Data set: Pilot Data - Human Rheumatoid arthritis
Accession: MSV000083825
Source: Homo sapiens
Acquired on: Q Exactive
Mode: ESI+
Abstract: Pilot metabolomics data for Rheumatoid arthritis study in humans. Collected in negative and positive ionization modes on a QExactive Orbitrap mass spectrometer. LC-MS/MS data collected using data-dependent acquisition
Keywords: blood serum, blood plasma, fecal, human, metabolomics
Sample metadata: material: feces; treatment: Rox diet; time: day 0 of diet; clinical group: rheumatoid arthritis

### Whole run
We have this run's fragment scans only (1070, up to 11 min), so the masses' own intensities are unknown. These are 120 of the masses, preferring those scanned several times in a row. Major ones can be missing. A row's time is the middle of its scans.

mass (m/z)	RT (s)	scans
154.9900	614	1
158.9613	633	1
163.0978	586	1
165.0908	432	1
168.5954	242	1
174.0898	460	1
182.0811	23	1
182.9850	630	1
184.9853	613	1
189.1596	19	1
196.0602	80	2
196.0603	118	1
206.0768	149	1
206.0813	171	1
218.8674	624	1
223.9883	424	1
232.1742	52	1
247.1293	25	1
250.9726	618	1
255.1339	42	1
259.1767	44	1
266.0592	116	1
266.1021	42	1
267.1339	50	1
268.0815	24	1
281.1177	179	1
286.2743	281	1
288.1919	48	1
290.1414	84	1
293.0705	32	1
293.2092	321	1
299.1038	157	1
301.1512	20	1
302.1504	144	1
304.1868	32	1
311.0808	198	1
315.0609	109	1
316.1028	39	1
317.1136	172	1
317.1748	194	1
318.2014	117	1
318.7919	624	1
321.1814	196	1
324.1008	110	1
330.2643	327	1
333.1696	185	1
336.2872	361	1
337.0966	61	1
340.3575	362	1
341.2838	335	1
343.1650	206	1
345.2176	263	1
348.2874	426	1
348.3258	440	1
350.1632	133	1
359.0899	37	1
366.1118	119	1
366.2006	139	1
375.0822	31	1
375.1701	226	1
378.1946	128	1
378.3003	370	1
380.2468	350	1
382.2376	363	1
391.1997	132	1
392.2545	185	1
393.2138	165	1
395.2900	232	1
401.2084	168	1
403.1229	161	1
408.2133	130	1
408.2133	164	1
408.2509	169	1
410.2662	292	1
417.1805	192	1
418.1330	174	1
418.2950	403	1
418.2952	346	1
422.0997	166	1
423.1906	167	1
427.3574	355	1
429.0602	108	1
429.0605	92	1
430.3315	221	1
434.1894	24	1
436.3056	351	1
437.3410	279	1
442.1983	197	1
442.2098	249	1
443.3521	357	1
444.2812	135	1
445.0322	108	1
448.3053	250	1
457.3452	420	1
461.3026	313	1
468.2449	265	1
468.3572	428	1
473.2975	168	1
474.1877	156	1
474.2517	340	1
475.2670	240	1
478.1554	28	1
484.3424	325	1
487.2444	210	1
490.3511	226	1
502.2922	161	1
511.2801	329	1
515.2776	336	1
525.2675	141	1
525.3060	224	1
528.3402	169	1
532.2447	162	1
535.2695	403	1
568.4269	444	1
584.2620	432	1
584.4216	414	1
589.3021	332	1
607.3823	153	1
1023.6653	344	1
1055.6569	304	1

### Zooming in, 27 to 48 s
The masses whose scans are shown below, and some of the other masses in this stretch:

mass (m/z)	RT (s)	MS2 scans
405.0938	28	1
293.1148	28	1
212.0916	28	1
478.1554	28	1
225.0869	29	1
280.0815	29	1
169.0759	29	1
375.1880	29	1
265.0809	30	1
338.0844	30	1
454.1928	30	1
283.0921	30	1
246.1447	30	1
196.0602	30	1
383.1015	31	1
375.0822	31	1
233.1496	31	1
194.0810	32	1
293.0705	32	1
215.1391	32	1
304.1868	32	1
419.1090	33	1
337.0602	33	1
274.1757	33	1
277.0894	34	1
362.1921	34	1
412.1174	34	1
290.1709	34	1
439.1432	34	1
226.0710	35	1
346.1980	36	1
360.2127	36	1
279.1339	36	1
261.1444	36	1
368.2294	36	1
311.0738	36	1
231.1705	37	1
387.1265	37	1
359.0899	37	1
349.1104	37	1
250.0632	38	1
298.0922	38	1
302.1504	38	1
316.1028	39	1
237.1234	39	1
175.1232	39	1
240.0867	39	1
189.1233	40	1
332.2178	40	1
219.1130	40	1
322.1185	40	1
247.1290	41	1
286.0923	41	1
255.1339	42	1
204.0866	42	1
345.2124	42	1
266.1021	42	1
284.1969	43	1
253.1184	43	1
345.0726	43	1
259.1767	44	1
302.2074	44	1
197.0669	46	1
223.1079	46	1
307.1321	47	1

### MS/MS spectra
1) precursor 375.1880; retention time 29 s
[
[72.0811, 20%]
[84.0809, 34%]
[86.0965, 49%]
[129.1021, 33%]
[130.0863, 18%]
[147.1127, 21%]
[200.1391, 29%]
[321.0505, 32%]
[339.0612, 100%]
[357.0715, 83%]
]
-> Ion C15H27N4O7+, likely [M+H]+ of C15H26N4O7; structure open. This scan alone may not settle the call.
Peak assignments: 72.0811 C4H10N+; 84.0809 C5H10N+; 86.0965 C5H12N+; 129.1021 C6H13N2O+; 130.0863 C6H12NO2+; 147.1127 C6H15N2O2+; 200.1391 C9H18N3O2+ (loss of C6H9NO5)

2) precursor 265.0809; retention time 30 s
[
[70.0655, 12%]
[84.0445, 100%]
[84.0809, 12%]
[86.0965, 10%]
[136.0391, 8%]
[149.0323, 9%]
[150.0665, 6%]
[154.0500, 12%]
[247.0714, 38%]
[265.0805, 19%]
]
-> The ion is C12H13N2O5+.
Peak assignments: 70.0655 C4H8N+ (loss of C8H5NO5); 84.0445 C4H6NO+ (loss of C8H7NO4); 136.0391 C7H6NO2+ (loss of C5H7NO3); 154.0500 C7H8NO3+ (loss of C5H5NO2); 247.0714 C12H11N2O4+ (loss of H2O); 265.0805 C12H13N2O5+ (precursor)
Structure candidates for C12H12N2O5 [M+H]+, most likely first: O=C1CCC(C(=O)Nc2ccc(O)c(C(=O)O)c2)N1: 11%; O=C1CCC(C(=O)Nc2cc(C(=O)O)ccc2O)N1: 4%; something else: 85%

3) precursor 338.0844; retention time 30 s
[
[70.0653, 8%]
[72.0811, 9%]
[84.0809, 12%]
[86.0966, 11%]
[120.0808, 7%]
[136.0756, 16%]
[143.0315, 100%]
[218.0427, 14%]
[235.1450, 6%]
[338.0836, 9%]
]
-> By mass alone: 136.0756 C8H10NO+, 120.0808 C8H10N+, 86.0966 C5H12N+, 84.0809 C5H10N+, 72.0811 C4H10N+, 70.0653 C4H8N+. Often a marker: 136.0756 (tyrosine immonium); isomers are possible.

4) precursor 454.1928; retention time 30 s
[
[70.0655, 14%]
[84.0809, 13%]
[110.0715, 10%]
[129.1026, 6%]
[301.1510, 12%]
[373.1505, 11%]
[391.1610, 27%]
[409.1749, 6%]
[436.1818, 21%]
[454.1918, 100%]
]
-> Ion formula probably C19H28N5O8+.
Peak assignments: 70.0655 C4H8N+; 84.0809 C5H10N+; 110.0715 C5H8N3+; 129.1026 C6H13N2O+; 301.1510 C12H21N4O5+ (loss of C7H7NO3); 373.1505 C18H21N4O5+; 391.1610 C18H23N4O6+ (loss of CH5NO2); 436.1818 C19H26N5O7+ (loss of H2O); 454.1918 C19H28N5O8+ (precursor)

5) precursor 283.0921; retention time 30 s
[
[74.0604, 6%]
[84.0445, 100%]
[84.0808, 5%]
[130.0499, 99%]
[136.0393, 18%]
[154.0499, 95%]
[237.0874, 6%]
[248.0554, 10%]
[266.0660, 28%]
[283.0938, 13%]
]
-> Ion C12H15N2O6+, likely [M+H]+ of C12H14N2O6; structure open. Class: Carboxylic acids and derivatives.
Peak assignments: 74.0604 C3H8NO+; 84.0445 C4H6NO+ (loss of C8H9NO5); 84.0808 C5H10N+ (loss of C7H5NO6); 130.0499 C5H8NO3+ (loss of C7H7NO3); 136.0393 C7H6NO2+ (loss of C5H9NO4); 154.0499 C7H8NO3+ (loss of C5H7NO3); 237.0874 C11H13N2O4+ (loss of CH2O2); 248.0554 C12H10NO5+ (loss of H2O + NH3); 266.0660 C12H12NO6+ (loss of NH3); 283.0938 C12H15N2O6+ (precursor)
Structure candidates for C12H14N2O6 [M+H]+, most likely first: NC(CCC(=O)Nc1ccc(O)c(C(=O)O)c1)C(=O)O: 6%; NC(CCC(=O)Nc1cc(C(=O)O)ccc1O)C(=O)O (in silico): 4%; something else: 90%

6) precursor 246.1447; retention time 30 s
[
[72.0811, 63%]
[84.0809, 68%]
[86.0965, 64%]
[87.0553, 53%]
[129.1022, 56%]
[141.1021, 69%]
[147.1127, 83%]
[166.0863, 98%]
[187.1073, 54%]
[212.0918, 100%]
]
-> Ion C10H20N3O4+, likely [M+H]+ of C10H19N3O4; structure open. Class: Carboxylic acids and derivatives.
Peak assignments: 72.0811 C4H10N+ (loss of C6H10N2O4); 84.0809 C5H10N+ (loss of C5H10N2O4); 86.0965 C5H12N+ (loss of C5H8N2O4); 87.0553 C3H7N2O+ (loss of C7H13NO3); 129.1022 C6H13N2O+ (loss of C4H7NO3); 141.1021 C7H13N2O+ (loss of C3H7NO3); 147.1127 C6H15N2O2+ (loss of C4H5NO2); 166.0863 C9H12NO2+; 187.1073 C8H15N2O3+ (loss of C2H5NO)

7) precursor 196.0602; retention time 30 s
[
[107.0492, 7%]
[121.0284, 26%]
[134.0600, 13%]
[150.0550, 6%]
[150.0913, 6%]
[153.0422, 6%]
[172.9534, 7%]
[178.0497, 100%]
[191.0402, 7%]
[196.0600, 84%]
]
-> The ion is C9H10NO4+.
Peak assignments: 107.0492 C7H7O+ (loss of C2H3NO3); 121.0284 C7H5O2+ (loss of C2H5NO2); 134.0600 C8H8NO+ (loss of CH2O3); 150.0550 C8H8NO2+ (loss of CH2O2); 178.0497 C9H8NO3+ (loss of H2O); 196.0600 C9H10NO4+ (precursor)

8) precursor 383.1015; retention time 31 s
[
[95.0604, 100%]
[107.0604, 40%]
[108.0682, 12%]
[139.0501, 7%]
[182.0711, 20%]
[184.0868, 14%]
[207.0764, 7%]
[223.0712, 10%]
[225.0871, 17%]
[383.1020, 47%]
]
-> Ion formula probably C15H19N4O6S+.
Peak assignments: 95.0604 C5H7N2+; 107.0604 C6H7N2+; 108.0682 C6H8N2+•; 139.0501 C6H7N2O2+; 182.0711 C11H8N3+; 184.0868 C11H10N3+ (loss of C4H9NO6S); 207.0764 C10H11N2O3+ (loss of C5H8N2O3S); 223.0712 C10H11N2O4+ (loss of C5H8N2O2S); 225.0871 C10H13N2O4+ (loss of C5H6N2O2S); 383.1020 C15H19N4O6S+ (precursor)

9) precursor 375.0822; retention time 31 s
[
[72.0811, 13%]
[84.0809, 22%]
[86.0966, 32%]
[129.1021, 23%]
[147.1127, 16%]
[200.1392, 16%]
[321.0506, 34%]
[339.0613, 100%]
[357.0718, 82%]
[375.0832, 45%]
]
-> Level 4: C17H14N2O8 | [M+H]+.
Peak assignments: 321.0506 C17H9N2O5+ (loss of 3 H2O); 339.0613 C17H11N2O6+ (loss of 2 H2O); 357.0718 C17H13N2O7+ (loss of H2O); 375.0832 C17H15N2O8+ (precursor)

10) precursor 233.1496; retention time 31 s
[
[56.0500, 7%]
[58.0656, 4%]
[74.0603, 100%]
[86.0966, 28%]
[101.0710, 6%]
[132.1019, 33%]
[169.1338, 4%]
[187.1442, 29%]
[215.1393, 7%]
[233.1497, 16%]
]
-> Ion C10H21N2O4+, likely [M+H]+ of C10H20N2O4; structure open. Class: Carboxylic acids and derivatives.
Peak assignments: 56.0500 C3H6N+ (loss of C7H15NO4); 74.0603 C3H8NO+ (loss of C7H13NO3); 86.0966 C5H12N+ (loss of C5H9NO4); 101.0710 C4H9N2O+ (loss of C6H12O3); 132.1019 C6H14NO2+ (loss of C4H7NO2); 187.1442 C9H19N2O2+ (loss of CH2O2); 215.1393 C10H19N2O3+ (loss of H2O); 233.1497 C10H21N2O4+ (precursor)

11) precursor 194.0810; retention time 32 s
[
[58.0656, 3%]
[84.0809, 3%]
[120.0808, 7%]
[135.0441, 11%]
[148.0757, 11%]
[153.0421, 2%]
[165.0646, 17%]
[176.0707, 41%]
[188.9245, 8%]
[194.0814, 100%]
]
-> The ion is C10H12NO3+.
Peak assignments: 58.0656 C3H8N+ (loss of C7H4O3); 120.0808 C8H10N+ (loss of C2H2O3); 135.0441 C8H7O2+ (loss of C2H5NO); 148.0757 C9H10NO+ (loss of CH2O2); 176.0707 C10H10NO2+ (loss of H2O); 194.0814 C10H12NO3+ (precursor)

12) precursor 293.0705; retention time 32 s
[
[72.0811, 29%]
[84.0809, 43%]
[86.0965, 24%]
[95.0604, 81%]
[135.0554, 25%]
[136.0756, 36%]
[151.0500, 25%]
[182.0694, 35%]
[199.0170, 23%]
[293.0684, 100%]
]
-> By mass alone: 136.0756 C8H10NO+, 95.0604 C5H7N2+, 86.0965 C5H12N+, 84.0809 C5H10N+, 72.0811 C4H10N+. Often a marker: 136.0756 (tyrosine immonium), 86.0965 (leucine or isoleucine immonium), 84.0809 (lysine or pipecolate immonium); isomers are possible. Candidate ion formulas, none certain: C12H13N4O3S+, score 0.39.

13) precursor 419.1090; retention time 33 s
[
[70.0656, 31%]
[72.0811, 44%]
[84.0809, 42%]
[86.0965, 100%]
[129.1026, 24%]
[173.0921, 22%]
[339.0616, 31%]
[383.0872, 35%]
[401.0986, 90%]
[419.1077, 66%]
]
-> Losses from the precursor: H2O to 401.0986, 2 H2O to 383.0872. Candidate ion formulas, none certain: C19H19N2O9+, score 0.74. The first would be C19H18N2O9 as [M+H]+. If C19H19N2O9+: peaks explained: 401.0986 C19H17N2O8+, 383.0872 C19H15N2O7+, 339.0616 C17H11N2O6+, 173.0921 C7H13N2O3+, 86.0965 C5H12N+, 84.0809 C5H10N+, 72.0811 C4H10N+, 70.0656 C4H8N+.

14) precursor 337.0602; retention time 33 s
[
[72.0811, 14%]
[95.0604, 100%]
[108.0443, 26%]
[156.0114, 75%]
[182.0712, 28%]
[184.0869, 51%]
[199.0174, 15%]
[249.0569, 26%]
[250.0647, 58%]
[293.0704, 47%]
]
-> Ion C13H13N4O5S+, likely [M+H]+ of C13H12N4O5S; structure open.
Peak assignments: 95.0604 C5H7N2+; 108.0443 C6H6NO+; 156.0114 C6H6NO2S+ (loss of C7H7N3O3); 182.0712 C11H8N3+ (loss of C2H5NO5S); 184.0869 C11H10N3+ (loss of C2H3NO5S); 199.0174 C7H7N2O3S+ (loss of C6H6N2O2); 249.0569 C11H11N3O2S+•; 250.0647 C11H12N3O2S+ (loss of C2HNO3); 293.0704 C12H13N4O3S+ (loss of CO2)

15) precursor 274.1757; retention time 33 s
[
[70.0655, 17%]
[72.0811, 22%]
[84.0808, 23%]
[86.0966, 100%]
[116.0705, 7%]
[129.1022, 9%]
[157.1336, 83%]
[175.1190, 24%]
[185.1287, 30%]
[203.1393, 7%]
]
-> Ion C12H24N3O4+, likely [M+H]+ of C12H23N3O4; structure open. Class: Polypeptides.
Peak assignments: 70.0655 C4H8N+; 72.0811 C4H10N+; 84.0808 C5H10N+ (loss of C7H14N2O4); 86.0966 C5H12N+ (loss of C7H12N2O4); 116.0705 C5H10NO2+ (loss of C7H14N2O2); 129.1022 C6H13N2O+ (loss of C6H11NO3); 157.1336 C8H17N2O+ (loss of C4H7NO3); 185.1287 C9H17N2O2+ (loss of C3H7NO2); 203.1393 C9H19N2O3+ (loss of C3H5NO)
Structure candidates for C12H23N3O4 [M+H]+, most likely first: Ile-Ala-Ala, CCC(C)C(N)C(=O)NC(C)C(=O)NC(C)C(=O)O: 15%; Leu-Ala-Ala, CC(C)CC(N)C(=O)NC(C)C(=O)NC(C)C(=O)O: 11%; something else: 74%

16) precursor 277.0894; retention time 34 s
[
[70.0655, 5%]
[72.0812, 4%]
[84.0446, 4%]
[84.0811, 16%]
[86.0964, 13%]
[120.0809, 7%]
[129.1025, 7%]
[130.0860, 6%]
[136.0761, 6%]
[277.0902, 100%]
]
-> By mass alone: 130.0860 C6H12NO2+, 129.1025 C6H13N2O+, 86.0964 C5H12N+, 84.0811 C5H10N+, 84.0446 C4H6NO+, 72.0812 C4H10N+, 70.0655 C4H8N+. Often a marker: 86.0964 (leucine or isoleucine immonium), 84.0811 (lysine or pipecolate immonium), 84.0446 (glutamate or glutamine fragment); isomers are possible. Candidate ion formulas, none certain: C15H15ClFN2+, score 0.19.

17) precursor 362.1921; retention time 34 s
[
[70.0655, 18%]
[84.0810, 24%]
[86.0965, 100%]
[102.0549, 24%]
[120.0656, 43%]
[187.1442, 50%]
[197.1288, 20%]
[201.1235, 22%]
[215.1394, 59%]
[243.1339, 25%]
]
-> Ion C15H28N3O7+, likely [M+H]+ of C15H27N3O7; structure open. Class: Polypeptides.
Peak assignments: 70.0655 C4H8N+; 84.0810 C5H10N+; 86.0965 C5H12N+; 102.0549 C4H8NO2+; 120.0656 C4H10NO3+; 187.1442 C9H19N2O2+ (loss of C6H9NO5); 197.1288 C10H17N2O2+ (loss of C5H11NO5); 201.1235 C9H17N2O3+ (loss of C6H11NO4); 215.1394 C10H19N2O3+ (loss of C5H9NO4); 243.1339 C11H19N2O4+ (loss of C4H9NO3)
Structure candidates for C15H27N3O7 [M+H]+, most likely first: Leu-Glu-Thr, CC(C)CC(N)C(=O)NC(CCC(=O)O)C(=O)NC(C(=O)O)C(C)O: 9%; Ile-Glu-Thr, CCC(C)C(N)C(=O)NC(CCC(=O)O)C(=O)NC(C(=O)O)C(C)O: 5%; Leu-Thr-Glu, CC(C)CC(N)C(=O)NC(C(=O)NC(CCC(=O)O)C(=O)O)C(C)O: 4%; something else: 82%

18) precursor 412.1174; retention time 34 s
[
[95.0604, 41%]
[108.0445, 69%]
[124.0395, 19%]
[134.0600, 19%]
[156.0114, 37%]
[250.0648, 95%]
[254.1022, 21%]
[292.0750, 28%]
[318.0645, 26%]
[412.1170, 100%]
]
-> [M+H]+ of C17H21N3O7S, probably O=S(=O)(Nc1ccccn1)c1ccc(NC2OC(CO)C(O)C(O)C2O)cc1. Class: Benzene and substituted derivatives.
Peak assignments: 95.0604 C5H7N2+ (piece *Nc1ccccn1); 108.0445 C6H6NO+; 124.0395 C6H6NO2+; 134.0600 C8H8NO+; 156.0114 C6H6NO2S+; 250.0648 C11H12N3O2S+ (piece *Nc1ccc(S(=O)(=O)Nc2ccccn2)cc1); 254.1022 C12H16NO5+ (piece *c1ccc(NC2OC(CO)C(O)C(O)C2O)cc1); 292.0750 C13H14N3O3S+ (loss of C4H8O4); 318.0645 C12H16NO7S+ (piece *S(=O)(=O)c1ccc(NC2OC(CO)C(O)C(O)C2O)cc1); 412.1170 C17H22N3O7S+ (precursor)
Structure candidates for C17H21N3O7S [M+H]+, most likely first: O=S(=O)(Nc1ccccn1)c1ccc(NC2OC(CO)C(O)C(O)C2O)cc1: 73%; something else: 27%

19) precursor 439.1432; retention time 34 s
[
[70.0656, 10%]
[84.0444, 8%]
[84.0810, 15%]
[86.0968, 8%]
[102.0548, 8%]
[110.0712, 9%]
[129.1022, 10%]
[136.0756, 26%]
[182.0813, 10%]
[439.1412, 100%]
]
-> By mass alone: 136.0756 C8H10NO+, 129.1022 C6H13N2O+, 110.0712 C5H8N3+, 102.0548 C4H8NO2+, 86.0968 C5H12N+, 84.0810 C5H10N+, 84.0444 C4H6NO+, 70.0656 C4H8N+. Often a marker: 136.0756 (tyrosine immonium), 110.0712 (histidine immonium), 86.0968 (leucine or isoleucine immonium); isomers are possible. Candidate ion formulas, none certain: C22H23N4O4S+, score 0.38.

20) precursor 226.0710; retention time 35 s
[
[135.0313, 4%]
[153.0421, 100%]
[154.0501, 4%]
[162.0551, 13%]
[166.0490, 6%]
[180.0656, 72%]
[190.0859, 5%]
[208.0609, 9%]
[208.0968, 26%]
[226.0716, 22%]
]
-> Ion C10H12NO5+, likely [M+H]+ of C10H11NO5; structure open. Class: Carboxylic acids and derivatives.
Peak assignments: 153.0421 C7H7NO3+•; 162.0551 C9H8NO2+ (loss of CH2O2 + H2O); 166.0490 C8H8NO3+ (loss of C2H4O2); 180.0656 C9H10NO3+ (loss of CH2O2); 208.0609 C10H10NO4+ (loss of H2O); 226.0716 C10H12NO5+ (precursor)

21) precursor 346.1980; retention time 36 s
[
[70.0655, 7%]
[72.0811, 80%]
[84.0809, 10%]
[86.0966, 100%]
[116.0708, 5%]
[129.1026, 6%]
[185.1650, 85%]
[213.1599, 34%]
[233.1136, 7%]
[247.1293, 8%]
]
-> Tentatively Leu-Asp-Val, CC(C)CC(N)C(=O)NC(CC(=O)O)C(=O)NC(C(=O)O)C(C)C or a related isomer (C15H27N3O6, [M+H]+). Class: Polypeptides.
Peak assignments: 70.0655 C4H8N+; 72.0811 C4H10N+; 84.0809 C5H10N+; 86.0966 C5H12N+; 116.0708 C5H10NO2+; 129.1026 C6H13N2O+; 185.1650 C10H21N2O+ (loss of C5H7NO5); 213.1599 C11H21N2O2+ (loss of C4H7NO4); 233.1136 C9H17N2O5+ (loss of C6H11NO); 247.1293 C10H19N2O5+ (loss of C5H9NO)

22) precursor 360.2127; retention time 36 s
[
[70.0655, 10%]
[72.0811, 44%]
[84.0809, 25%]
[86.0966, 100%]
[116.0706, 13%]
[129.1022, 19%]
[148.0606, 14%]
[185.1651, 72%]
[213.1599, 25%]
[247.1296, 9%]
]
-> Ion C16H30N3O6+, likely [M+H]+ of C16H29N3O6; structure open. Class: Polypeptides.
Peak assignments: 70.0655 C4H8N+; 72.0811 C4H10N+; 84.0809 C5H10N+; 86.0966 C5H12N+; 116.0706 C5H10NO2+; 129.1022 C6H13N2O+; 148.0606 C5H10NO4+; 185.1651 C10H21N2O+ (loss of C6H9NO5); 213.1599 C11H21N2O2+ (loss of C5H9NO4); 247.1296 C10H19N2O5+ (loss of C6H11NO)
Structure candidates for C16H29N3O6 [M+H]+, most likely first: Val-Ile-Glu, CCC(C)C(NC(=O)C(N)C(C)C)C(=O)NC(CCC(=O)O)C(=O)O: 6%; Leu-Val-Glu, CC(C)CC(N)C(=O)NC(C(=O)NC(CCC(=O)O)C(=O)O)C(C)C: 4%; Ile-Val-Glu, CCC(C)C(N)C(=O)NC(C(=O)NC(CCC(=O)O)C(=O)O)C(C)C: 4%; something else: 86%

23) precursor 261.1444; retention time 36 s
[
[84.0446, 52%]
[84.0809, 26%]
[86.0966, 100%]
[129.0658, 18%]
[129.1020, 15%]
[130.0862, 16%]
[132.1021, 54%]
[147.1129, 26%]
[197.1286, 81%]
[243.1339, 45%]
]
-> Ion C11H21N2O5+, likely [M+H]+ of C11H20N2O5; structure open. Class: Carboxylic acids and derivatives.
Peak assignments: 84.0446 C4H6NO+ (loss of C7H15NO4); 84.0809 C5H10N+ (loss of C6H11NO5); 86.0966 C5H12N+ (loss of C6H9NO5); 129.0658 C5H9N2O2+ (loss of C6H12O3); 129.1020 C6H13N2O+ (loss of C5H8O4); 130.0862 C6H12NO2+ (loss of C5H9NO3); 132.1021 C6H14NO2+ (loss of C5H7NO3); 147.1129 C6H15N2O2+ (loss of C5H6O3); 197.1286 C10H17N2O2+ (loss of CH2O2 + H2O); 243.1339 C11H19N2O4+ (loss of H2O)
Structure candidates for C11H20N2O5 [M+H]+, most likely first: Glu-Leu, CC(C)CC(NC(=O)C(N)CCC(=O)O)C(=O)O: 19%; glutamylisoleucine, CCC(C)C(NC(=O)C(N)CCC(=O)O)C(=O)O: 10%; something else: 71%

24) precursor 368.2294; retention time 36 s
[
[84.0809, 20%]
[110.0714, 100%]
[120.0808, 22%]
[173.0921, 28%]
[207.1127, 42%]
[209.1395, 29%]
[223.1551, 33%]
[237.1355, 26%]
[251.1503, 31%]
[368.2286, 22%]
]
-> Tentatively CC(C)CC(N)C(=O)NC(Cc1cnc[nH]1)C(=O)NC(C(=O)O)C(C)C or a related isomer (C17H29N5O4, [M+H]+).
Peak assignments: 84.0809 C5H10N+; 110.0714 C5H8N3+; 120.0808 C8H10N+; 173.0921 C7H13N2O3+ (loss of C10H17N3O); 207.1127 C11H15N2O2+ (loss of C6H15N3O2); 209.1395 C10H17N4O+ (loss of C7H13NO3); 223.1551 C11H19N4O+ (loss of C6H11NO3); 237.1355 C11H17N4O2+ (loss of C6H13NO2); 251.1503 C12H19N4O2+ (loss of C5H11NO2); 368.2286 C17H30N5O4+ (precursor)

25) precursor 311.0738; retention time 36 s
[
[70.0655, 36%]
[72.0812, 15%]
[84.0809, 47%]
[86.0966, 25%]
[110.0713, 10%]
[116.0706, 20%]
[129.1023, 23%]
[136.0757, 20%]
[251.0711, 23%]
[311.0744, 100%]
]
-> By mass alone: 136.0757 C8H10NO+, 129.1023 C6H13N2O+, 116.0706 C5H10NO2+, 110.0713 C5H8N3+, 86.0966 C5H12N+, 84.0809 C5H10N+, 72.0812 C4H10N+, 70.0655 C4H8N+. Often a marker: 136.0757 (tyrosine immonium), 110.0713 (histidine immonium), 86.0966 (leucine or isoleucine immonium); isomers are possible.

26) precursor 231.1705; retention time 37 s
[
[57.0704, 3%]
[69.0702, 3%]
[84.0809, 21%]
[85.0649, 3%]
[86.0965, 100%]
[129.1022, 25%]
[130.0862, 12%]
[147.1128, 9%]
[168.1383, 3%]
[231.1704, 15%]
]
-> Ion C11H23N2O3+, likely [M+H]+ of C11H22N2O3; structure open. Class: Carboxylic acids and derivatives.
Peak assignments: 84.0809 C5H10N+ (loss of C6H13NO3); 86.0965 C5H12N+ (loss of C6H11NO3); 129.1022 C6H13N2O+ (loss of C5H10O2); 130.0862 C6H12NO2+ (loss of C5H11NO); 147.1128 C6H15N2O2+ (loss of C5H8O); 231.1704 C11H23N2O3+ (precursor)

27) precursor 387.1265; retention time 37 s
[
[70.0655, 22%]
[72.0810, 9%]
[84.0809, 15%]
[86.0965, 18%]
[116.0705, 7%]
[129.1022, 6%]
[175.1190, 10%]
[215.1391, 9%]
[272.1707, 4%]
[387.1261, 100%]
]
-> By mass alone: 129.1022 C6H13N2O+, 116.0705 C5H10NO2+, 86.0965 C5H12N+, 84.0809 C5H10N+, 72.0810 C4H10N+, 70.0655 C4H8N+. Often a marker: 86.0965 (leucine or isoleucine immonium), 84.0809 (lysine or pipecolate immonium), 70.0655 (proline immonium); isomers are possible.

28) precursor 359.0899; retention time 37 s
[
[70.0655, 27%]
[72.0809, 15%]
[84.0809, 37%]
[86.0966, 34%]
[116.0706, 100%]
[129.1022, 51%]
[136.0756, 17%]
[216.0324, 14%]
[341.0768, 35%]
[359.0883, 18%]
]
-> Ion C14H19N2O7S+, likely [M+H]+ of C14H18N2O7S; structure open. Class: Carboxylic acids and derivatives.
Peak assignments: 70.0655 C4H8N+; 72.0809 C4H10N+; 84.0809 C5H10N+; 86.0966 C5H12N+; 116.0706 C5H10NO2+; 129.1022 C6H13N2O+; 136.0756 C8H10NO+; 216.0324 C8H10NO4S+ (loss of C6H9NO3); 359.0883 C14H19N2O7S+ (precursor)
Structure candidates for C14H18N2O7S [M+H]+, most likely first: NC(Cc1ccc(OS(=O)(=O)O)cc1)C(=O)N1CCCC1C(=O)O (in silico): 21%; something else: 79%

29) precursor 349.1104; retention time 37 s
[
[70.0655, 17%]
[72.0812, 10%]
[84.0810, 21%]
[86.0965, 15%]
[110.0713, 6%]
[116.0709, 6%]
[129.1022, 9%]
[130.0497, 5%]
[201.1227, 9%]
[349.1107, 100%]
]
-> By mass alone: 130.0497 C5H8NO3+, 129.1022 C6H13N2O+, 116.0709 C5H10NO2+, 110.0713 C5H8N3+, 86.0965 C5H12N+, 84.0810 C5H10N+, 72.0812 C4H10N+, 70.0655 C4H8N+. Often a marker: 110.0713 (histidine immonium), 86.0965 (leucine or isoleucine immonium), 84.0810 (lysine or pipecolate immonium); isomers are possible.

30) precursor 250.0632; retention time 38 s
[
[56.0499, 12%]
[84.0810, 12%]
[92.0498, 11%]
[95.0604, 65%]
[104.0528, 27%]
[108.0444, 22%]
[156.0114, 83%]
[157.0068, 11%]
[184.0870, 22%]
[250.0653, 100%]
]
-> Best structure, with high confidence: Sulfapyridine, Nc1ccc(S(=O)(=O)Nc2ccccn2)cc1 (C11H11N3O2S, [M+H]+). Class: Benzene and substituted derivatives.
Peak assignments: 56.0499 C3H6N+ (loss of C8H6N2O2S); 92.0498 C6H6N+ (piece *c1ccc(N)cc1); 95.0604 C5H7N2+ (piece *Nc1ccccn1); 108.0444 C6H6NO+ (loss of C5H6N2OS); 156.0114 C6H6NO2S+ (piece *S(=O)(=O)c1ccc(N)cc1); 157.0068 C5H5N2O2S+ (piece *S(=O)(=O)Nc1ccccn1); 184.0870 C11H10N3+ (loss of H2O2S); 250.0653 C11H12N3O2S+ (precursor)
Structure candidates for C11H11N3O2S [M+H]+, most likely first: Sulfapyridine, Nc1ccc(S(=O)(=O)Nc2ccccn2)cc1: 99%; something else: 1%

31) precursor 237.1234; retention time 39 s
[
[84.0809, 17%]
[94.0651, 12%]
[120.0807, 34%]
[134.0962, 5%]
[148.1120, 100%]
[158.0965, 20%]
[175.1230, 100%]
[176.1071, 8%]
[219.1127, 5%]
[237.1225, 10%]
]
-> The ion is C12H17N2O3+.
Peak assignments: 84.0809 C5H10N+ (loss of C7H7NO3); 94.0651 C6H8N+ (loss of C6H9NO3); 120.0807 C8H10N+ (loss of C4H7NO3); 134.0962 C9H12N+ (loss of C3H5NO3); 148.1120 C10H14N+ (loss of C2H3NO3); 158.0965 C11H12N+ (loss of CH5NO3); 175.1230 C11H15N2+ (loss of CH2O3); 176.1071 C11H14NO+ (loss of CH3NO2); 219.1127 C12H15N2O2+ (loss of H2O); 237.1225 C12H17N2O3+ (precursor)
Structure candidates for C12H18N2O4 [M+H-H2O]+, most likely first: pyrraline, NC(CCCCn1c(C=O)ccc1CO)C(=O)O: 25%; something else: 75%

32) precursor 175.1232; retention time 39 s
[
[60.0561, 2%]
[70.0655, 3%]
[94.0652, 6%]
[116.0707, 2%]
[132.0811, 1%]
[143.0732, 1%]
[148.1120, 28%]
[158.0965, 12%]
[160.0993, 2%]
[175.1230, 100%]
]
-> The ion is C11H15N2+. Possibly formed in the source.
Peak assignments: 70.0655 C4H8N+ (loss of C7H7N); 94.0652 C6H8N+ (loss of C5H7N); 132.0811 C9H10N+ (loss of C2H5N); 148.1120 C10H14N+ (loss of HCN); 158.0965 C11H12N+ (loss of NH3); 175.1230 C11H15N2+ (precursor)

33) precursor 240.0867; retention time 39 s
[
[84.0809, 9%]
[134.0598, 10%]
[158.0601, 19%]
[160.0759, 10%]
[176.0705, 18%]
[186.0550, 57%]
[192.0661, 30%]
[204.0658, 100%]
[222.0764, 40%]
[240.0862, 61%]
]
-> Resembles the [M+H]+ spectrum of a known compound (O=C(O)c1cccc(O)c1NCC(O)CO, m/z 228.0866); the precursor differs by +C. So [M+H]+ of C11H13NO5. The link is tentative.
Peak assignments: 134.0598 C8H8NO+ (loss of C3H6O4); 158.0601 C10H8NO+; 160.0759 C10H10NO+ (loss of CH4O4); 176.0705 C10H10NO2+ (loss of CH2O2 + H2O); 186.0550 C11H8NO2+ (loss of 3 H2O); 192.0661 C10H10NO3+ (loss of CH4O2); 204.0658 C11H10NO3+ (loss of 2 H2O); 222.0764 C11H12NO4+ (loss of H2O); 240.0862 C11H14NO5+ (precursor)

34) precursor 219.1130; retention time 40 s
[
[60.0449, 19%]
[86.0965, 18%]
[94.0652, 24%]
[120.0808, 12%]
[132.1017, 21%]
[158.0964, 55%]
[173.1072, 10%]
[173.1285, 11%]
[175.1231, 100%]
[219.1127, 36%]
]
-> Ion formula probably C12H15N2O2+.
Peak assignments: 60.0449 C2H6NO+ (loss of C10H9NO); 94.0652 C6H8N+ (loss of C6H7NO2); 120.0808 C8H10N+ (loss of C4H5NO2); 158.0964 C11H12N+ (loss of CH3NO2); 173.1072 C11H13N2+ (loss of CH2O2); 175.1231 C11H15N2+ (loss of CO2); 219.1127 C12H15N2O2+ (precursor)

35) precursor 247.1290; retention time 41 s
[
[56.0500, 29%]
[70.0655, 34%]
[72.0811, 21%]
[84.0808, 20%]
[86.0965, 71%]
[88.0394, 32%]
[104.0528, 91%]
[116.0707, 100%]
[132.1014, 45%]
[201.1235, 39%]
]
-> Tentatively Asp-Ile, CCC(C)C(NC(=O)C(N)CC(=O)O)C(=O)O or a related isomer (C10H18N2O5, [M+H]+). Class: Carboxylic acids and derivatives.
Peak assignments: 56.0500 C3H6N+ (loss of C7H13NO5); 70.0655 C4H8N+ (loss of C6H11NO5); 72.0811 C4H10N+ (loss of C6H9NO5); 84.0808 C5H10N+ (loss of C5H9NO5); 86.0965 C5H12N+ (loss of C5H7NO5); 88.0394 C3H6NO2+ (loss of C7H13NO3); 116.0707 C5H10NO2+ (loss of C5H9NO3); 132.1014 C6H14NO2+ (loss of C4H5NO3); 201.1235 C9H17N2O3+ (loss of CH2O2)

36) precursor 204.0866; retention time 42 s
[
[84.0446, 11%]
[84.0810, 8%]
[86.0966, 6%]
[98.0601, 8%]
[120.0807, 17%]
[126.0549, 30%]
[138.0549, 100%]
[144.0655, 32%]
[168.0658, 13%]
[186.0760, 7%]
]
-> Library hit: N-acetylglucosamine; C8H15NO6; [M+H-H2O]+; CC(=O)NC1C(O)OC(CO)C(O)C1O. The spectrum does not separate it from N-Acetyl-D-Mannosamine (CC(O)=NC(C=O)C(O)C(O)C(O)CO). (Organooxygen compounds).
Peak assignments: 84.0446 C4H6NO+ (loss of C4H8O4); 98.0601 C5H8NO+ (loss of C3H6O4); 126.0549 C6H8NO2+ (loss of C2H6O3); 138.0549 C7H8NO2+; 144.0655 C6H10NO3+ (loss of C2H4O2); 168.0658 C8H10NO3+ (loss of 2 H2O); 186.0760 C8H12NO4+ (loss of H2O)

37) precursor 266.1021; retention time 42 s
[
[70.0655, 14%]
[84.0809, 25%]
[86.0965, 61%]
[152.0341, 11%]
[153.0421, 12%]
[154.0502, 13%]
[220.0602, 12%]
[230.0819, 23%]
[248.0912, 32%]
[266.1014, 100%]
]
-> Ion formula probably C13H16NO5+.
Peak assignments: 70.0655 C4H8N+ (loss of C9H8O5); 84.0809 C5H10N+ (loss of C8H6O5); 86.0965 C5H12N+ (loss of C8H4O5); 152.0341 C7H6NO3+ (loss of C6H10O2); 153.0421 C7H7NO3+•; 154.0502 C7H8NO3+ (loss of C6H8O2); 220.0602 C11H10NO4+ (loss of C2H6O); 230.0819 C13H12NO3+ (loss of 2 H2O); 248.0912 C13H14NO4+ (loss of H2O); 266.1014 C13H16NO5+ (precursor)

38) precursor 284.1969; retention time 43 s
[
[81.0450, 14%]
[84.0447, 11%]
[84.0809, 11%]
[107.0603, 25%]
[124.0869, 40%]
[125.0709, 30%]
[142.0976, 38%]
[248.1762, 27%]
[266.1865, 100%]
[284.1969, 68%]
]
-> Ion C14H26N3O3+, likely [M+H]+ of C14H25N3O3; structure open.
Peak assignments: 81.0450 C4H5N2+; 84.0447 C4H6NO+; 84.0809 C5H10N+; 107.0603 C6H7N2+ (loss of C8H19NO3); 124.0869 C6H10N3+ (loss of C8H16O3); 125.0709 C6H9N2O+ (loss of C8H17NO2); 142.0976 C6H12N3O+ (loss of C8H14O2); 248.1762 C14H22N3O+ (loss of 2 H2O); 266.1865 C14H24N3O2+ (loss of H2O); 284.1969 C14H26N3O3+ (precursor)
Structure candidates for C14H25N3O3 [M+H]+, most likely first: CCCCCC(O)CC(=O)NC(CO)Cc1cnc[nH]1 (in silico): 7%; CCC(O)CCCCC(=O)NC(CO)Cc1cnc[nH]1 (in silico): 3%; O=C(CCCCCCCO)NC(CO)Cc1cnc[nH]1 (in silico): 3%; something else: 87%

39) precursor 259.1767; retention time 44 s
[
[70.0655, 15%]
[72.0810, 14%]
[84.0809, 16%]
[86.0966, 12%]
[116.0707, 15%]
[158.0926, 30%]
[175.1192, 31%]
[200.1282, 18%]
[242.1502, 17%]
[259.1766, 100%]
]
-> Formula C11H22N4O3, ion [M+H]+. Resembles Arg-C5:0 (CCCCC(=O)NC(CCCNC(=N)N)C(=O)O) but not peak for peak; possibly an isomer.
Peak assignments: 70.0655 C4H8N+ (loss of C7H15N3O3); 72.0810 C4H10N+ (loss of C7H13N3O3); 86.0966 C5H12N+ (loss of C6H11N3O3); 116.0707 C5H10NO2+ (loss of C6H13N3O); 158.0926 C6H12N3O2+ (loss of C5H11NO); 175.1192 C6H15N4O2+ (loss of C5H8O); 200.1282 C10H18NO3+ (loss of CH5N3); 242.1502 C11H20N3O3+ (loss of NH3); 259.1766 C11H23N4O3+ (precursor)

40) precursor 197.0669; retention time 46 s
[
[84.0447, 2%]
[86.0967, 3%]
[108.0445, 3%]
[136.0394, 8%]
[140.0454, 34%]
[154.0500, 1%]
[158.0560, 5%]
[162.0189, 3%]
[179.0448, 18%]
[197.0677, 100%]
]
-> Tentatively 1,7-dimethyluric acid, Cn1c(=O)[nH]c2[nH]c(=O)n(C)c2c1=O (C7H8N4O3, [M+H]+). Class: Imidazopyrimidines.
Peak assignments: 84.0447 C4H6NO+ (loss of C3H3N3O2); 108.0445 C6H6NO+ (loss of CH3N3O2); 140.0454 C5H6N3O2+ (loss of C2H3NO); 158.0560 C5H8N3O3+ (loss of C2HN); 197.0677 C7H9N4O3+ (precursor)
Structure candidates for C7H8N4O3 [M+H]+, most likely first: 1,7-dimethyluric acid, Cn1c(=O)[nH]c2[nH]c(=O)n(C)c2c1=O: 58%; 1,9-dimethyluric acid, Cn1c(=O)[nH]c2c([nH]c(=O)n2C)c1=O: 4%; 1,3-dimethyluric acid, Cn1c(=O)c2[nH]c(=O)[nH]c2n(C)c1=O: 4%; something else: 34%

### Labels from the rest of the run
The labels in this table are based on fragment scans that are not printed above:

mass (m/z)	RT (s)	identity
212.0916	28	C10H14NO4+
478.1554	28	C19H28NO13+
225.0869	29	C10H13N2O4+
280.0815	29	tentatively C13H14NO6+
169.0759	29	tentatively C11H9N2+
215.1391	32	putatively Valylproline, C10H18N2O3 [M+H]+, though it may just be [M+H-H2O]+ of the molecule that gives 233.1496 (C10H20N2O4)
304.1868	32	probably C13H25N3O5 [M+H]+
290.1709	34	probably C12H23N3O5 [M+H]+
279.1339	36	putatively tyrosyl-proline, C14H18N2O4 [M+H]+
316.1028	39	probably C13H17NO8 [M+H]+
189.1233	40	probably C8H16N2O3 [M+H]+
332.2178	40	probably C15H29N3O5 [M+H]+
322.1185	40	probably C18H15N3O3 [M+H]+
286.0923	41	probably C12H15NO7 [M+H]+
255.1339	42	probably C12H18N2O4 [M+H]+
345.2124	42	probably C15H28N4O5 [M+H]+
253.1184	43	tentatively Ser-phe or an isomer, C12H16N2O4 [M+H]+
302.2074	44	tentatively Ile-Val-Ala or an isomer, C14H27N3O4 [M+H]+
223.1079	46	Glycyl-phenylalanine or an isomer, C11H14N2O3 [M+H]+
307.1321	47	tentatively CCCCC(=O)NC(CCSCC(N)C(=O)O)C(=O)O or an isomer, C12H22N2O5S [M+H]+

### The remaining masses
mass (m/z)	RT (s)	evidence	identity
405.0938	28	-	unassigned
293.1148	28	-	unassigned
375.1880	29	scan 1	probably C15H26N4O7 [M+H]+
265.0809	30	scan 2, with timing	probably [M+H-H2O]+ of the molecule that gives 283.0921 (C12H14N2O6)
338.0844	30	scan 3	unassigned
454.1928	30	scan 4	tentatively C19H28N5O8+
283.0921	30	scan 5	probably C12H14N2O6 [M+H]+
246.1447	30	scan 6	probably C10H19N3O4 [M+H]+
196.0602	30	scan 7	C9H10NO4+
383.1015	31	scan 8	tentatively C15H19N4O6S+
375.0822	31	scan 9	probably C17H14N2O8 [M+H]+
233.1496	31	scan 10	probably C10H20N2O4 [M+H]+
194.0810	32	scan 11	C10H12NO3+
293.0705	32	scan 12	unassigned
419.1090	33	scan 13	unassigned
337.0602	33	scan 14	probably C13H12N4O5S [M+H]+
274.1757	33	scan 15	probably C12H23N3O4 [M+H]+
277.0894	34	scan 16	unassigned
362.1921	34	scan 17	probably C15H27N3O7 [M+H]+
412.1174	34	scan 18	likely O=S(=O)(Nc1ccccn1)c1ccc(NC2OC(CO)C(O)C(O)C2O)cc1, C17H21N3O7S [M+H]+
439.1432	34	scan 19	unassigned
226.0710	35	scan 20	probably C10H11NO5 [M+H]+
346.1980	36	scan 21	tentatively Leu-Asp-Val or an isomer, C15H27N3O6 [M+H]+
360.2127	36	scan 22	probably C16H29N3O6 [M+H]+
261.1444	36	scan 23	probably C11H20N2O5 [M+H]+
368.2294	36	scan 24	tentatively CC(C)CC(N)C(=O)NC(Cc1cnc[nH]1)C(=O)NC(C(=O)O)C(C)C or an isomer, C17H29N5O4 [M+H]+
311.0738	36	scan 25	unassigned
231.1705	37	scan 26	probably C11H22N2O3 [M+H]+
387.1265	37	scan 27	unassigned
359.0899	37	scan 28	probably C14H18N2O7S [M+H]+
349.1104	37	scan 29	unassigned
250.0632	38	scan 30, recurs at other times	Sulfapyridine, C11H11N3O2S [M+H]+, often an added standard (perhaps background, or a peak's tail)
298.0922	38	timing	probably [M+H-H2O]+ of the molecule that gives 316.1028 (C13H17NO8)
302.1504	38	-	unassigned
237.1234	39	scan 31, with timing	probably [M+H-H2O]+ of the molecule that gives 255.1339 (C12H18N2O4)
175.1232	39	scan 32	C11H15N2+
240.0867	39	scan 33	probably C11H13NO5 [M+H]+
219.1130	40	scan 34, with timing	probably [M+H-2H2O]+ of the molecule that gives 255.1339 (C12H18N2O4)
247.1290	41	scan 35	tentatively Asp-Ile or an isomer, C10H18N2O5 [M+H]+
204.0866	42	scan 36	putatively N-acetylglucosamine or an isomer, C8H15NO6 [M+H-H2O]+
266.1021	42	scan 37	tentatively C13H16NO5+
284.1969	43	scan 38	probably C14H25N3O3 [M+H]+
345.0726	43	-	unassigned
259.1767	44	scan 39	tentatively Arg-C5:0 or an isomer, C11H22N4O3 [M+H]+
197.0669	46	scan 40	tentatively 1,7-dimethyluric acid, C7H8N4O3 [M+H]+

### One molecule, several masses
- At 30 s, 2 masses probably come from one molecule, C12H14N2O6: 283.0921 [M+H]+ and 265.0809 [M+H-H2O]+.
- At 39 s, 2 masses probably come from one molecule, C13H17NO8: 316.1028 [M+H]+ and 298.0922 [M+H-H2O]+.
- At 42 s, 3 masses probably come from one molecule, C12H18N2O4: 255.1339 [M+H]+, 237.1234 [M+H-H2O]+ and 219.1130 [M+H-2H2O]+.